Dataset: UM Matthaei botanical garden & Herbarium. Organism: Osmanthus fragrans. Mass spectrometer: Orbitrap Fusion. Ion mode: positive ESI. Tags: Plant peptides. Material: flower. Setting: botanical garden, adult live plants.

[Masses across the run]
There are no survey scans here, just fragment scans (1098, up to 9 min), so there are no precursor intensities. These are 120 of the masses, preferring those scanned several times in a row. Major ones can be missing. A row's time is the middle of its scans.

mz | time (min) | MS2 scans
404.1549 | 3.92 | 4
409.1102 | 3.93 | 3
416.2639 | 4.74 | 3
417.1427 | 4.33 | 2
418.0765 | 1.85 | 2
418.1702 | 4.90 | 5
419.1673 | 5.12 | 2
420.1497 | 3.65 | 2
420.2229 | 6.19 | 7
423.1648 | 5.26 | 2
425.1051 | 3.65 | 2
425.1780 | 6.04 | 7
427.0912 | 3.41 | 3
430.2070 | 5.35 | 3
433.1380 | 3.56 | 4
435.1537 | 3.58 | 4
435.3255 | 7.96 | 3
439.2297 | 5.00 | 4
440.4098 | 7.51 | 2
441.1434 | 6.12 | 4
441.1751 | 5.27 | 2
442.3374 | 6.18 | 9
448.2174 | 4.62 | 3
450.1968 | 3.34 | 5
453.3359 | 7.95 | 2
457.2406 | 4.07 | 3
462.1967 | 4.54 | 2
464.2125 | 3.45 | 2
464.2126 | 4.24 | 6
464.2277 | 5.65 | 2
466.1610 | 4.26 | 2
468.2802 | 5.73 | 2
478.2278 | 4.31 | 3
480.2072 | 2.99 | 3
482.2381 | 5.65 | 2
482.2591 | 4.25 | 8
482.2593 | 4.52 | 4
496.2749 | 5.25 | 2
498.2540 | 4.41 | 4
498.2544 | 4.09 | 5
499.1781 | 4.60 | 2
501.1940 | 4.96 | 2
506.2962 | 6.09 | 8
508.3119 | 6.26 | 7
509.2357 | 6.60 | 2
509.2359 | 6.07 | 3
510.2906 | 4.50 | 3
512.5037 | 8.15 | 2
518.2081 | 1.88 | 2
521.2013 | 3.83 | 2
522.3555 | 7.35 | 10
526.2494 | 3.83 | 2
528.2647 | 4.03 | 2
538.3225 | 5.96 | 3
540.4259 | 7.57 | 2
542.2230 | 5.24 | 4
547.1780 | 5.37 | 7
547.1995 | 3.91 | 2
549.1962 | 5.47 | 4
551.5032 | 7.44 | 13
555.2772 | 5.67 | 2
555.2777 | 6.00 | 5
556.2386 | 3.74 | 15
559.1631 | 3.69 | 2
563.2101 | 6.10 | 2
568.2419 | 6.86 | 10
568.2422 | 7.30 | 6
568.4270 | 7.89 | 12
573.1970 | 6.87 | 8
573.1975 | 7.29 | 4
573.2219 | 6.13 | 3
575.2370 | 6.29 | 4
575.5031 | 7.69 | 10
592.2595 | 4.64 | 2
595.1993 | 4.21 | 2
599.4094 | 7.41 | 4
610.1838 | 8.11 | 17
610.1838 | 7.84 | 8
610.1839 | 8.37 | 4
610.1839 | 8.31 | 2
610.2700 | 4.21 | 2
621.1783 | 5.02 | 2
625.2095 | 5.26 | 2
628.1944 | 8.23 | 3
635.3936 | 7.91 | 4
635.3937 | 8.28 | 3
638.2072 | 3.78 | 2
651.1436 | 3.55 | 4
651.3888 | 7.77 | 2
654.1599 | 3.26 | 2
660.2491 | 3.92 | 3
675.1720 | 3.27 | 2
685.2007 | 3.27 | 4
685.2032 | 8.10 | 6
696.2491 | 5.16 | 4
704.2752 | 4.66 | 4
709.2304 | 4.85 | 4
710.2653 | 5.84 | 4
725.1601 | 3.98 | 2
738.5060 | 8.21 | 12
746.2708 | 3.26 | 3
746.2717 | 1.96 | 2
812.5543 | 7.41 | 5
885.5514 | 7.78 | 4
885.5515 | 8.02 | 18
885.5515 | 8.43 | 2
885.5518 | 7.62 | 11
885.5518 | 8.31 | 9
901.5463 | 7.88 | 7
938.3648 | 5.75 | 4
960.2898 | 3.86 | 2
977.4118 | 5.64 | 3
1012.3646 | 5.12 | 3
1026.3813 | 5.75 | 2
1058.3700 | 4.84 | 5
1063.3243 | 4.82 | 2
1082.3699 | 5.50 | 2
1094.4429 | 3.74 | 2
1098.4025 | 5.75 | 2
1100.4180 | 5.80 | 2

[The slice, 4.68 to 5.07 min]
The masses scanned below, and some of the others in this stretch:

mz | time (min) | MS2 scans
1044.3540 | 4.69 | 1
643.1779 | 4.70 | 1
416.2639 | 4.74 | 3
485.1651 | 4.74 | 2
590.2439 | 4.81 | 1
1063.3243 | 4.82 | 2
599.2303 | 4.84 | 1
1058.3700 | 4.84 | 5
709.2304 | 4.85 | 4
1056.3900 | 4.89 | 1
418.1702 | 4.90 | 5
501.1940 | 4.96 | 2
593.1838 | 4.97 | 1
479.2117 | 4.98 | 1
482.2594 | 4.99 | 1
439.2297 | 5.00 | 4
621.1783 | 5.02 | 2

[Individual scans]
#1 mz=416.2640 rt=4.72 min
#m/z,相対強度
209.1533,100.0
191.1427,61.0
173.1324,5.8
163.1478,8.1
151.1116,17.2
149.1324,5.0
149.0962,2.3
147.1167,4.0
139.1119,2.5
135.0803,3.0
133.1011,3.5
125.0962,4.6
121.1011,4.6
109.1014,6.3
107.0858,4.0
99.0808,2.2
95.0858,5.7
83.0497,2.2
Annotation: Ion C21H38NO7+, likely [M+NH4]+ of C21H34O7; structure open. Confidence 0.86.
Assigned peaks:
- 95.0858 C7H11+
- 107.0858 C8H11+
- 109.1014 C8H13+
- 121.1011 C9H13+
- 125.0962 C8H13O+
- 147.1167 C11H15+
- 149.1324 C11H17+
- 151.1116 C10H15O+
- 163.1478 C12H19+
- 173.1324 C13H17+
- 191.1427 C13H19O+
- 209.1533 C13H21O2+

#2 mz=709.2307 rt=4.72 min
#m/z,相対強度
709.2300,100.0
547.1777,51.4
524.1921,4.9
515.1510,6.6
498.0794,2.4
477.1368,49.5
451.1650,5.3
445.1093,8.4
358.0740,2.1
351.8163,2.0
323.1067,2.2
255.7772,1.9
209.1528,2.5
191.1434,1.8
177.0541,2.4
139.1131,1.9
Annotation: Tentatively CC=C1C(OC2OC(CO)C(O)C(O)C2O)OC=C(C(=O)OC)C1CC(=O)OC1C(CO)OC(OCCc2ccc(O)cc2)C(O)C1O or a related isomer (C31H42O17, [M+Na]+). Confidence 0.51.
Assigned peaks:
- 177.0541 C10H9O3+
- 209.1528 C13H21O2+
- 323.1067 C23H15O2+
- 445.1093 C20H22NaO10+
- 451.1650 C15H31O15+
- 477.1368 C21H26NaO11+
- 515.1510 C24H28NaO11+
- 547.1777 C25H32NaO12+
- 709.2300 C31H42NaO17+ (precursor)

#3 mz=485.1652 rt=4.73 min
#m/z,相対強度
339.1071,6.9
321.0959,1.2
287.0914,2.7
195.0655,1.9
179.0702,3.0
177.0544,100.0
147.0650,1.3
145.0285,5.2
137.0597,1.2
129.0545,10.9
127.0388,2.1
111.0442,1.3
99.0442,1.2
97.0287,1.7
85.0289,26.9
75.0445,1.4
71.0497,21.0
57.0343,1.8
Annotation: Ion formula C22H29O12+; adduct and structure open. Confidence 0.99.
Assigned peaks:
- 71.0497 C4H7O+
- 85.0289 C4H5O2+
- 129.0545 C6H9O3+
- 145.0285 C9H5O2+
- 177.0544 C10H9O3+
- 339.1071 C16H19O8+

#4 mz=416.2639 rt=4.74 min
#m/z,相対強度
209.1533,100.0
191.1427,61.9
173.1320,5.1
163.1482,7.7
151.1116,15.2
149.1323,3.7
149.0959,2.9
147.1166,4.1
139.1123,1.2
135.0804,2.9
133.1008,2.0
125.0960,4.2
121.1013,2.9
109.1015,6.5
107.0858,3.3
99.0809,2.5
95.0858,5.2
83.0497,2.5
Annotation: Ion C21H38NO7+, likely [M+NH4]+ of C21H34O7; structure open. Confidence 0.86.
Assigned peaks:
- 95.0858 C7H11+
- 109.1015 C8H13+
- 125.0960 C8H13O+
- 147.1166 C11H15+
- 151.1116 C10H15O+
- 163.1482 C12H19+
- 173.1320 C13H17+
- 191.1427 C13H19O+
- 209.1533 C13H21O2+

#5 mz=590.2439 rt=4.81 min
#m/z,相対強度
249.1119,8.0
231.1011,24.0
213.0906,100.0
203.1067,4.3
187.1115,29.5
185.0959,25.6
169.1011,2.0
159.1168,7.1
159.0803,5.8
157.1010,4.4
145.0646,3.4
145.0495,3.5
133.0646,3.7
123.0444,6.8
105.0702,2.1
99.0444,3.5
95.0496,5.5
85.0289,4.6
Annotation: Ion C26H40NO14+, likely [M+NH4]+ of C26H36O14; structure open. Confidence 0.97.
Assigned peaks:
- 85.0289 C4H5O2+
- 95.0496 C6H7O+
- 123.0444 C7H7O2+
- 157.1010 C12H13+
- 159.0803 C11H11O+
- 159.1168 C12H15+
- 185.0959 C13H13O+
- 187.1115 C13H15O+
- 203.1067 C13H15O2+
- 213.0906 C14H13O2+
- 231.1011 C14H15O3+
- 249.1119 C14H17O4+

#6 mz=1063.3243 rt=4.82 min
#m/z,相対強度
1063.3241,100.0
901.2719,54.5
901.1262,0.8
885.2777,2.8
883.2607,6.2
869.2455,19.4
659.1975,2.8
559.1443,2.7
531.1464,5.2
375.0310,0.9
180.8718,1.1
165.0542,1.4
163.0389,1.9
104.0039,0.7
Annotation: Mass differences fit C6H10O5 to 901.2719, C6H12O6 to 883.2607. No formula scored well. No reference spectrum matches.

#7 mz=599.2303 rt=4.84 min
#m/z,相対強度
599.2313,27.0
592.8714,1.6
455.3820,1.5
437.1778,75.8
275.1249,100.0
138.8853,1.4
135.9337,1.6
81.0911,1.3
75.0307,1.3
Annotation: Best ion formula, uncertain: C26H40NaO14+. Confidence 0.86.
Assigned peaks:
- 275.1249 C14H20NaO4+
- 437.1778 C20H30NaO9+
- 599.2313 C26H40NaO14+ (precursor)

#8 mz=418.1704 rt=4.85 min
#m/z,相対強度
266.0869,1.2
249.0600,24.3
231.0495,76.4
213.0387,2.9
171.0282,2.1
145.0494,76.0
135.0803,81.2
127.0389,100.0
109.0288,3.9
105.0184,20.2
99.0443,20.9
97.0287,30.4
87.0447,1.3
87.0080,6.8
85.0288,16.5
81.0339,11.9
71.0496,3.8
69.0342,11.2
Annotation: Ion C18H28NO10+, likely [M+NH4]+ of C18H24O10; structure open. Confidence 0.99.
Assigned peaks:
- 69.0342 C4H5O+
- 81.0339 C5H5O+
- 85.0288 C4H5O2+
- 87.0080 C3H3O3+
- 97.0287 C5H5O2+
- 99.0443 C5H7O2+
- 105.0184 C3H5O4+
- 127.0389 C6H7O3+
- 135.0803 C9H11O+
- 145.0494 C6H9O4+
- 231.0495 C9H11O7+
- 249.0600 C9H13O8+

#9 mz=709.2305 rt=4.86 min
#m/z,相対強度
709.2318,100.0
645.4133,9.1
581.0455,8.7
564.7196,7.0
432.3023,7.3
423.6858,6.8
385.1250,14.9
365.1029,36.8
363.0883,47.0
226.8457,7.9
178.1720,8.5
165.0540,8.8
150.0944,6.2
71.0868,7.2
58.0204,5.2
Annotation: Ion C31H42NaO17+, likely [M+Na]+ of C31H42O17; structure open.

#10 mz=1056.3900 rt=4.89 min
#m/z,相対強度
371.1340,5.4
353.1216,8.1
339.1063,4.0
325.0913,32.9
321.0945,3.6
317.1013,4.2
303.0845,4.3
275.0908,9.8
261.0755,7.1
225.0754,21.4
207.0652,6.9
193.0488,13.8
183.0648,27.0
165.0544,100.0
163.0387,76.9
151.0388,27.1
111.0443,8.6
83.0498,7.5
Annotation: Best ion formula, uncertain: C48H66NO25+. Confidence 0.57.
Assigned peaks:
- 83.0498 C5H7O+
- 111.0443 C6H7O2+
- 151.0388 C8H7O3+
- 163.0387 C9H7O3+
- 165.0544 C9H9O3+
- 183.0648 C9H11O4+
- 193.0488 C10H9O4+
- 207.0652 C11H11O4+
- 225.0754 C11H13O5+
- 261.0755 C14H13O5+
- 275.0908 C15H15O5+
- 317.1013 C17H17O6+
- 325.0913 C15H17O8+
- 339.1063 C16H19O8+
- 371.1340 C17H23O9+

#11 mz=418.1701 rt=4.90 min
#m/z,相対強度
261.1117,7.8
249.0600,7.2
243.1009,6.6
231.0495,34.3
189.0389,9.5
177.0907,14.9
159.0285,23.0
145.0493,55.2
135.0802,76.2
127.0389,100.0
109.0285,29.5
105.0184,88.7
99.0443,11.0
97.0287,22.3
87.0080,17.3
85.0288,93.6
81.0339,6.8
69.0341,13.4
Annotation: Level 3: related to the [M+NH4]+ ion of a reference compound, Cc1cc(OC2OC(COC(=O)CC(=O)O)C(O)C(O)C2O)c(C(C)C)cc1O, with -CH2 (-14.0157 Da). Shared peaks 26, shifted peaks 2. Ion C18H28NO10+, neutral C18H24O10. Likely change: one CH2 fewer (demethylated form or lower homolog). The link is tentative.
Assigned peaks:
- 69.0341 C4H5O+
- 81.0339 C5H5O+
- 85.0288 C4H5O2+
- 87.0080 C3H3O3+
- 97.0287 C5H5O2+
- 99.0443 C5H7O2+
- 105.0184 C3H5O4+
- 109.0285 C6H5O2+
- 127.0389 C6H7O3+
- 135.0802 C9H11O+
- 145.0493 C6H9O4+
- 159.0285 C6H7O5+
- 177.0907 C11H13O2+
- 189.0389 C7H9O6+
- 231.0495 C9H11O7+

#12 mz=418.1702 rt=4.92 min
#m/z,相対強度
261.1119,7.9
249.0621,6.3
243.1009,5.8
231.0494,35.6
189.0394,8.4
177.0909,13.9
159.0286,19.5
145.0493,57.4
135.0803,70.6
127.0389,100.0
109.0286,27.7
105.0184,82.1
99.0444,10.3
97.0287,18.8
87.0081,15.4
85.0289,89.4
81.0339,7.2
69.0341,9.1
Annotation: Ion C18H28NO10+, likely [M+NH4]+ of C18H24O10; structure open. Confidence 0.97.
Assigned peaks:
- 69.0341 C4H5O+
- 81.0339 C5H5O+
- 85.0289 C4H5O2+
- 87.0081 C3H3O3+
- 97.0287 C5H5O2+
- 99.0444 C5H7O2+
- 105.0184 C3H5O4+
- 109.0286 C6H5O2+
- 127.0389 C6H7O3+
- 135.0803 C9H11O+
- 145.0493 C6H9O4+
- 159.0286 C6H7O5+
- 177.0909 C11H13O2+
- 189.0394 C7H9O6+
- 231.0494 C9H11O7+
- 243.1009 C15H15O3+
- 261.1119 C15H17O4+

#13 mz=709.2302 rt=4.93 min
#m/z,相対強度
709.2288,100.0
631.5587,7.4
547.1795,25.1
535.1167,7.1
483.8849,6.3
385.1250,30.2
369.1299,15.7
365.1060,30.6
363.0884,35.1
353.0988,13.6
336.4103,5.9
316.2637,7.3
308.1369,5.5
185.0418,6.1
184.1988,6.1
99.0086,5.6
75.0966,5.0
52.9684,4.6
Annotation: Ion formula C31H42NaO17+; adduct and structure open. Confidence 0.98.
Assigned peaks:
- 185.0418 C6H10NaO5+
- 353.0988 C18H18NaO6+
- 365.1060 C12H22NaO11+
- 369.1299 C19H22NaO6+
- 385.1250 C19H22NaO7+
- 709.2288 C31H42NaO17+ (precursor)

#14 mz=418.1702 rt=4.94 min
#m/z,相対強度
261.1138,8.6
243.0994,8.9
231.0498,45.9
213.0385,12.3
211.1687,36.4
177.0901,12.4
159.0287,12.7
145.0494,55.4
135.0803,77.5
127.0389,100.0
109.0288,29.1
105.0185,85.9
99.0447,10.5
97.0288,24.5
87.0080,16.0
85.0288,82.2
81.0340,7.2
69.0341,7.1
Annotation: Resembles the [M+NH4]+ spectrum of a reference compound (Cc1cc(OC2OC(COC(=O)CC(=O)O)C(O)C(O)C2O)c(C(C)C)cc1O, m/z 432.1864); the precursor differs by -CH2. (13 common, 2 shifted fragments) Formula C18H24O10, [M+NH4]+. The scaffold is a hypothesis.
Assigned peaks:
- 69.0341 C4H5O+
- 81.0340 C5H5O+
- 85.0288 C4H5O2+
- 87.0080 C3H3O3+
- 97.0288 C5H5O2+
- 99.0447 C5H7O2+
- 105.0185 C3H5O4+
- 109.0288 C6H5O2+
- 127.0389 C6H7O3+
- 135.0803 C9H11O+
- 145.0494 C6H9O4+
- 159.0287 C6H7O5+
- 177.0901 C11H13O2+
- 213.0385 C9H9O6+
- 231.0498 C9H11O7+

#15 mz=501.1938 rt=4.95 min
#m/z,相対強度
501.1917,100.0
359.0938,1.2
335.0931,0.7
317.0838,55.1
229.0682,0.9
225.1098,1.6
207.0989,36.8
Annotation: Ion C21H34NaO12+, likely [M+Na]+ of C21H34O12; structure open. Confidence 0.99.
Chance of each structure for C21H34O12 [M+Na]+:
- 0.16 CC(C)(O)C1CC=C(C(=O)OC2OC(COC3OCC(O)C(O)C3O)C(O)C(O)C2O)CC1
- 0.84 not listed
Assigned peaks:
- 207.0989 C10H16NaO3+
- 317.0838 C11H18NaO9+
- 501.1917 C21H34NaO12+ (precursor)

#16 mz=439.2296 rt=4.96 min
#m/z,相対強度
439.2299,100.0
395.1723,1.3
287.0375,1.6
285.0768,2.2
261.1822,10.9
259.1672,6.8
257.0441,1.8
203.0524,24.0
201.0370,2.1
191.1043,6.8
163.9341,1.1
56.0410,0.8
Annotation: Ion C21H36NaO8+, likely [M+Na]+ of C21H36O8; structure open. Confidence 0.98. Likely class: Prenol lipids.
Assigned peaks:
- 191.1043 C10H16NaO2+
- 201.0370 C6H10NaO6+
- 203.0524 C6H12NaO6+
- 259.1672 C15H24NaO2+
- 261.1822 C15H26NaO2+
- 439.2299 C21H36NaO8+ (precursor)

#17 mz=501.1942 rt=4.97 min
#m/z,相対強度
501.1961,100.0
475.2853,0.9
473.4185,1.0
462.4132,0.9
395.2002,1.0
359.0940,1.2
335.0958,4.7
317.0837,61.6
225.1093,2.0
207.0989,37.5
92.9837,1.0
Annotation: Ion C21H34NaO12+, likely [M+Na]+ of C21H34O12; structure open. Confidence 0.98.
Chance of each structure for C21H34O12 [M+Na]+:
- 0.16 CC(C)(O)C1CC=C(C(=O)OC2OC(COC3OCC(O)C(O)C3O)C(O)C(O)C2O)CC1
- 0.84 not listed
Assigned peaks:
- 207.0989 C10H16NaO3+
- 317.0837 C11H18NaO9+
- 501.1961 C21H34NaO12+ (precursor)

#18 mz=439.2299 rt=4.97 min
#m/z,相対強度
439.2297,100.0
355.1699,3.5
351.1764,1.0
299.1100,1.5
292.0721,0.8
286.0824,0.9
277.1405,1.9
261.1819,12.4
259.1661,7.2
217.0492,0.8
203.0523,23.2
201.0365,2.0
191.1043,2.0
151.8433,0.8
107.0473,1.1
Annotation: Ion C21H36NaO8+, likely [M+Na]+ of C21H36O8; structure open. Confidence 0.98. Likely class: Prenol lipids.
Assigned peaks:
- 107.0473 C5H8NaO+
- 191.1043 C10H16NaO2+
- 201.0365 C6H10NaO6+
- 203.0523 C6H12NaO6+
- 259.1661 C15H24NaO2+
- 261.1819 C15H26NaO2+
- 277.1405 C14H22NaO4+
- 299.1100 C12H20NaO7+
- 439.2297 C21H36NaO8+ (precursor)

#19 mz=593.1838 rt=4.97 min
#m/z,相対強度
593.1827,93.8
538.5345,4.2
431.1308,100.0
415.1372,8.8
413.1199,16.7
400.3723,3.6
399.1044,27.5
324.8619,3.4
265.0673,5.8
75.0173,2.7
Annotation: Ion C26H34NaO14+, likely [M+Na]+ of C26H34O14; structure open. Confidence 0.98. Likely class: Prenol lipids.
Chance of each structure for C26H34O14 [M+Na]+:
- 0.24 2''-Methoxy-(S)-oleuropein, CC=C1C(OC2OC(CO)C(O)C(O)C2O)OC=C(C(=O)OC)C1CC(=O)OCC(OC)c1ccc(O)c(O)c1
- 0.76 not listed
Assigned peaks:
- 265.0673 C11H14NaO6+
- 399.1044 C19H20NaO8+
- 413.1199 C20H22NaO8+
- 431.1308 C20H24NaO9+
- 593.1827 C26H34NaO14+ (precursor)

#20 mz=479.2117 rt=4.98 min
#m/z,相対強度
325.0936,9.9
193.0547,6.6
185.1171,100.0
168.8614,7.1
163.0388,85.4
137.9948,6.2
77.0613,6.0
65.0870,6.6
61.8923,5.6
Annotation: Appears at about the same time as scan 15, and the two masses fit one molecule, C21H34O12, as [M+Na]+ there and [M+H]+ here. So this ion is probably C21H35O12+.
Assigned peaks:
- 163.0388 C9H7O3+
- 185.1171 C10H17O3+

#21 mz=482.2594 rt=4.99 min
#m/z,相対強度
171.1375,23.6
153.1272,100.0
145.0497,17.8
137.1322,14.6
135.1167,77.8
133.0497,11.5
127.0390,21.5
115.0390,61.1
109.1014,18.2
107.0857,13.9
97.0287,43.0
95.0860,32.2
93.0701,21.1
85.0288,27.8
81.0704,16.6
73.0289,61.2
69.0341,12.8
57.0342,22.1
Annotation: Ion C21H40NO11+, likely [M+NH4]+ of C21H36O11; structure open. Confidence 0.91.
Chance of each structure for C21H36O11 [M+NH4]+:
- 0.13 C=CC1(C)CCC(C(C)(C)OC2OC(COC3OCC(O)(CO)C3O)C(O)C(O)C2O)O1
- 0.04 CC1(C)C2CCC(O)(COC3OC(COC4OCC(O)(CO)C4O)C(O)C(O)C3O)C1C2
- 0.04 CC1(C)OC2(C)CCC1CC2OC1OC(COC2OCC(O)(CO)C2O)C(O)C(O)C1O
- 0.04 Linalool oxide D 3-[apiosyl-(1->6)-glucoside], C=CC1(C)CCC(OC2OC(COC3OCC(O)(CO)C3O)C(O)C(O)C2O)C(C)(C)O1
- 0.75 not listed
Assigned peaks:
- 57.0342 C3H5O+
- 69.0341 C4H5O+
- 73.0289 C3H5O2+
- 81.0704 C6H9+
- 85.0288 C4H5O2+
- 93.0701 C7H9+
- 95.0860 C7H11+
- 97.0287 C5H5O2+
- 107.0857 C8H11+
- 109.1014 C8H13+
- 115.0390 C5H7O3+
- 127.0390 C6H7O3+
- 133.0497 C5H9O4+
- 135.1167 C10H15+
- 137.1322 C10H17+
- 145.0497 C6H9O4+
- 153.1272 C10H17O+
- 171.1375 C10H19O2+

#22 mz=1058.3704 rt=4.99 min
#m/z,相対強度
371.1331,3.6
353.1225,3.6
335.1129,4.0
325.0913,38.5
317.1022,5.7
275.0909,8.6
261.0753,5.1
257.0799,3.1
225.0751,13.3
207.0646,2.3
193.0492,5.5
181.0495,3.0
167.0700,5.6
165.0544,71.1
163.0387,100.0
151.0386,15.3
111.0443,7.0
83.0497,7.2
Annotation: Small ions: 151.0386 C8H7O3+, 111.0443 C6H7O2+. No formula scored well. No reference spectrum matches.

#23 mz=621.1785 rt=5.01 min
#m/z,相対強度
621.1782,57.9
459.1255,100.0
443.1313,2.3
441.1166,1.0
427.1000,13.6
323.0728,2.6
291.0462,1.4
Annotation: Tentatively 10-Acetoxyoleuropein, COC(=O)C1=COC(OC2OC(CO)C(O)C(O)C2O)C(=CCOC(C)=O)C1CC(=O)OCCc1ccc(O)c(O)c1 or a related isomer (C27H34O15, [M+Na]+). Confidence 0.60. Likely class: Prenol lipids.
Assigned peaks:
- 427.1000 C20H20NaO9+
- 459.1255 C21H24NaO10+
- 621.1782 C27H34NaO15+ (precursor)

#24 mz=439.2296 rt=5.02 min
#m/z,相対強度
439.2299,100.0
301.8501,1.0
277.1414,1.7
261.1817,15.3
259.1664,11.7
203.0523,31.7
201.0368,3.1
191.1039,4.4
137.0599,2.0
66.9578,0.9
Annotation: Ion C21H36NaO8+, likely [M+Na]+ of C21H36O8; structure open. Confidence 1.00. Likely class: Prenol lipids.
Assigned peaks:
- 137.0599 C8H9O2+
- 191.1039 C10H16NaO2+
- 201.0368 C6H10NaO6+
- 203.0523 C6H12NaO6+
- 259.1664 C15H24NaO2+
- 261.1817 C15H26NaO2+
- 277.1414 C14H22NaO4+
- 439.2299 C21H36NaO8+ (precursor)

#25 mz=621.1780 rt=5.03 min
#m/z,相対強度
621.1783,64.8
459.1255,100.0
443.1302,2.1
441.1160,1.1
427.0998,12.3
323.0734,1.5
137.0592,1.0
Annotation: Tentatively 10-Acetoxyoleuropein, COC(=O)C1=COC(OC2OC(CO)C(O)C(O)C2O)C(=CCOC(C)=O)C1CC(=O)OCCc1ccc(O)c(O)c1 or a related isomer (C27H34O15, [M+Na]+). Confidence 0.60. Likely class: Prenol lipids.
Assigned peaks:
- 427.0998 C20H20NaO9+
- 459.1255 C21H24NaO10+
- 621.1783 C27H34NaO15+ (precursor)

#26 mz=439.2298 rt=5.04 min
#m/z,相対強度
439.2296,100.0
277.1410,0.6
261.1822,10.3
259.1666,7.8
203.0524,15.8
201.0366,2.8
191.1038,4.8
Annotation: Ion C21H36NaO8+, likely [M+Na]+ of C21H36O8; structure open. Confidence 1.00. Likely class: Prenol lipids.
Assigned peaks:
- 191.1038 C10H16NaO2+
- 201.0366 C6H10NaO6+
- 203.0524 C6H12NaO6+
- 259.1666 C15H24NaO2+
- 261.1822 C15H26NaO2+
- 439.2296 C21H36NaO8+ (precursor)

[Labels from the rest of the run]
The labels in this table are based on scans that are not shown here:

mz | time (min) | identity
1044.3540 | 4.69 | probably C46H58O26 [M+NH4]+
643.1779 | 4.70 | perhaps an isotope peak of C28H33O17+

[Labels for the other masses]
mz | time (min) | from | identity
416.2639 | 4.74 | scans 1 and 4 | probably C21H34O7 [M+NH4]+
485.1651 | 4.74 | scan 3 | C22H29O12+
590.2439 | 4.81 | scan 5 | probably C26H36O14 [M+NH4]+
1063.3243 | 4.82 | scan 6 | no label
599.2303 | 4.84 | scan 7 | tentatively C26H40NaO14+
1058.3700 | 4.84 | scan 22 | no label
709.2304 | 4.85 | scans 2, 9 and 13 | tentatively CC=C1C(OC2OC(CO)C(O)C(O)C2O)OC=C(C(=O)OC)C1CC(=O)OC1C(CO)OC(OCCc2ccc(O)cc2)C(O)C1O or an isomer, C31H42O17 [M+Na]+
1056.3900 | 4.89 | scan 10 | tentatively C48H66NO25+
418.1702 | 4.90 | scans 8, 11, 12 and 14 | probably C18H24O10 [M+NH4]+
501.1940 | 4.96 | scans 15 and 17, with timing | probably [M+Na]+ of the molecule that gives 479.2117 (C21H34O12)
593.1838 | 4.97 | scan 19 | probably C26H34O14 [M+Na]+
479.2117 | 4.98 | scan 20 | probably C21H34O12 [M+H]+
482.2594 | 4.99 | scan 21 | probably C21H36O11 [M+NH4]+
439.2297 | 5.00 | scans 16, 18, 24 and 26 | probably C21H36O8 [M+Na]+
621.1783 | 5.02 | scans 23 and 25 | tentatively 10-Acetoxyoleuropein or an isomer, C27H34O15 [M+Na]+

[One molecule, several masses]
- At 4.98 min, 2 masses probably come from one molecule, C21H34O12: 479.2117 [M+H]+ and 501.1940 [M+Na]+.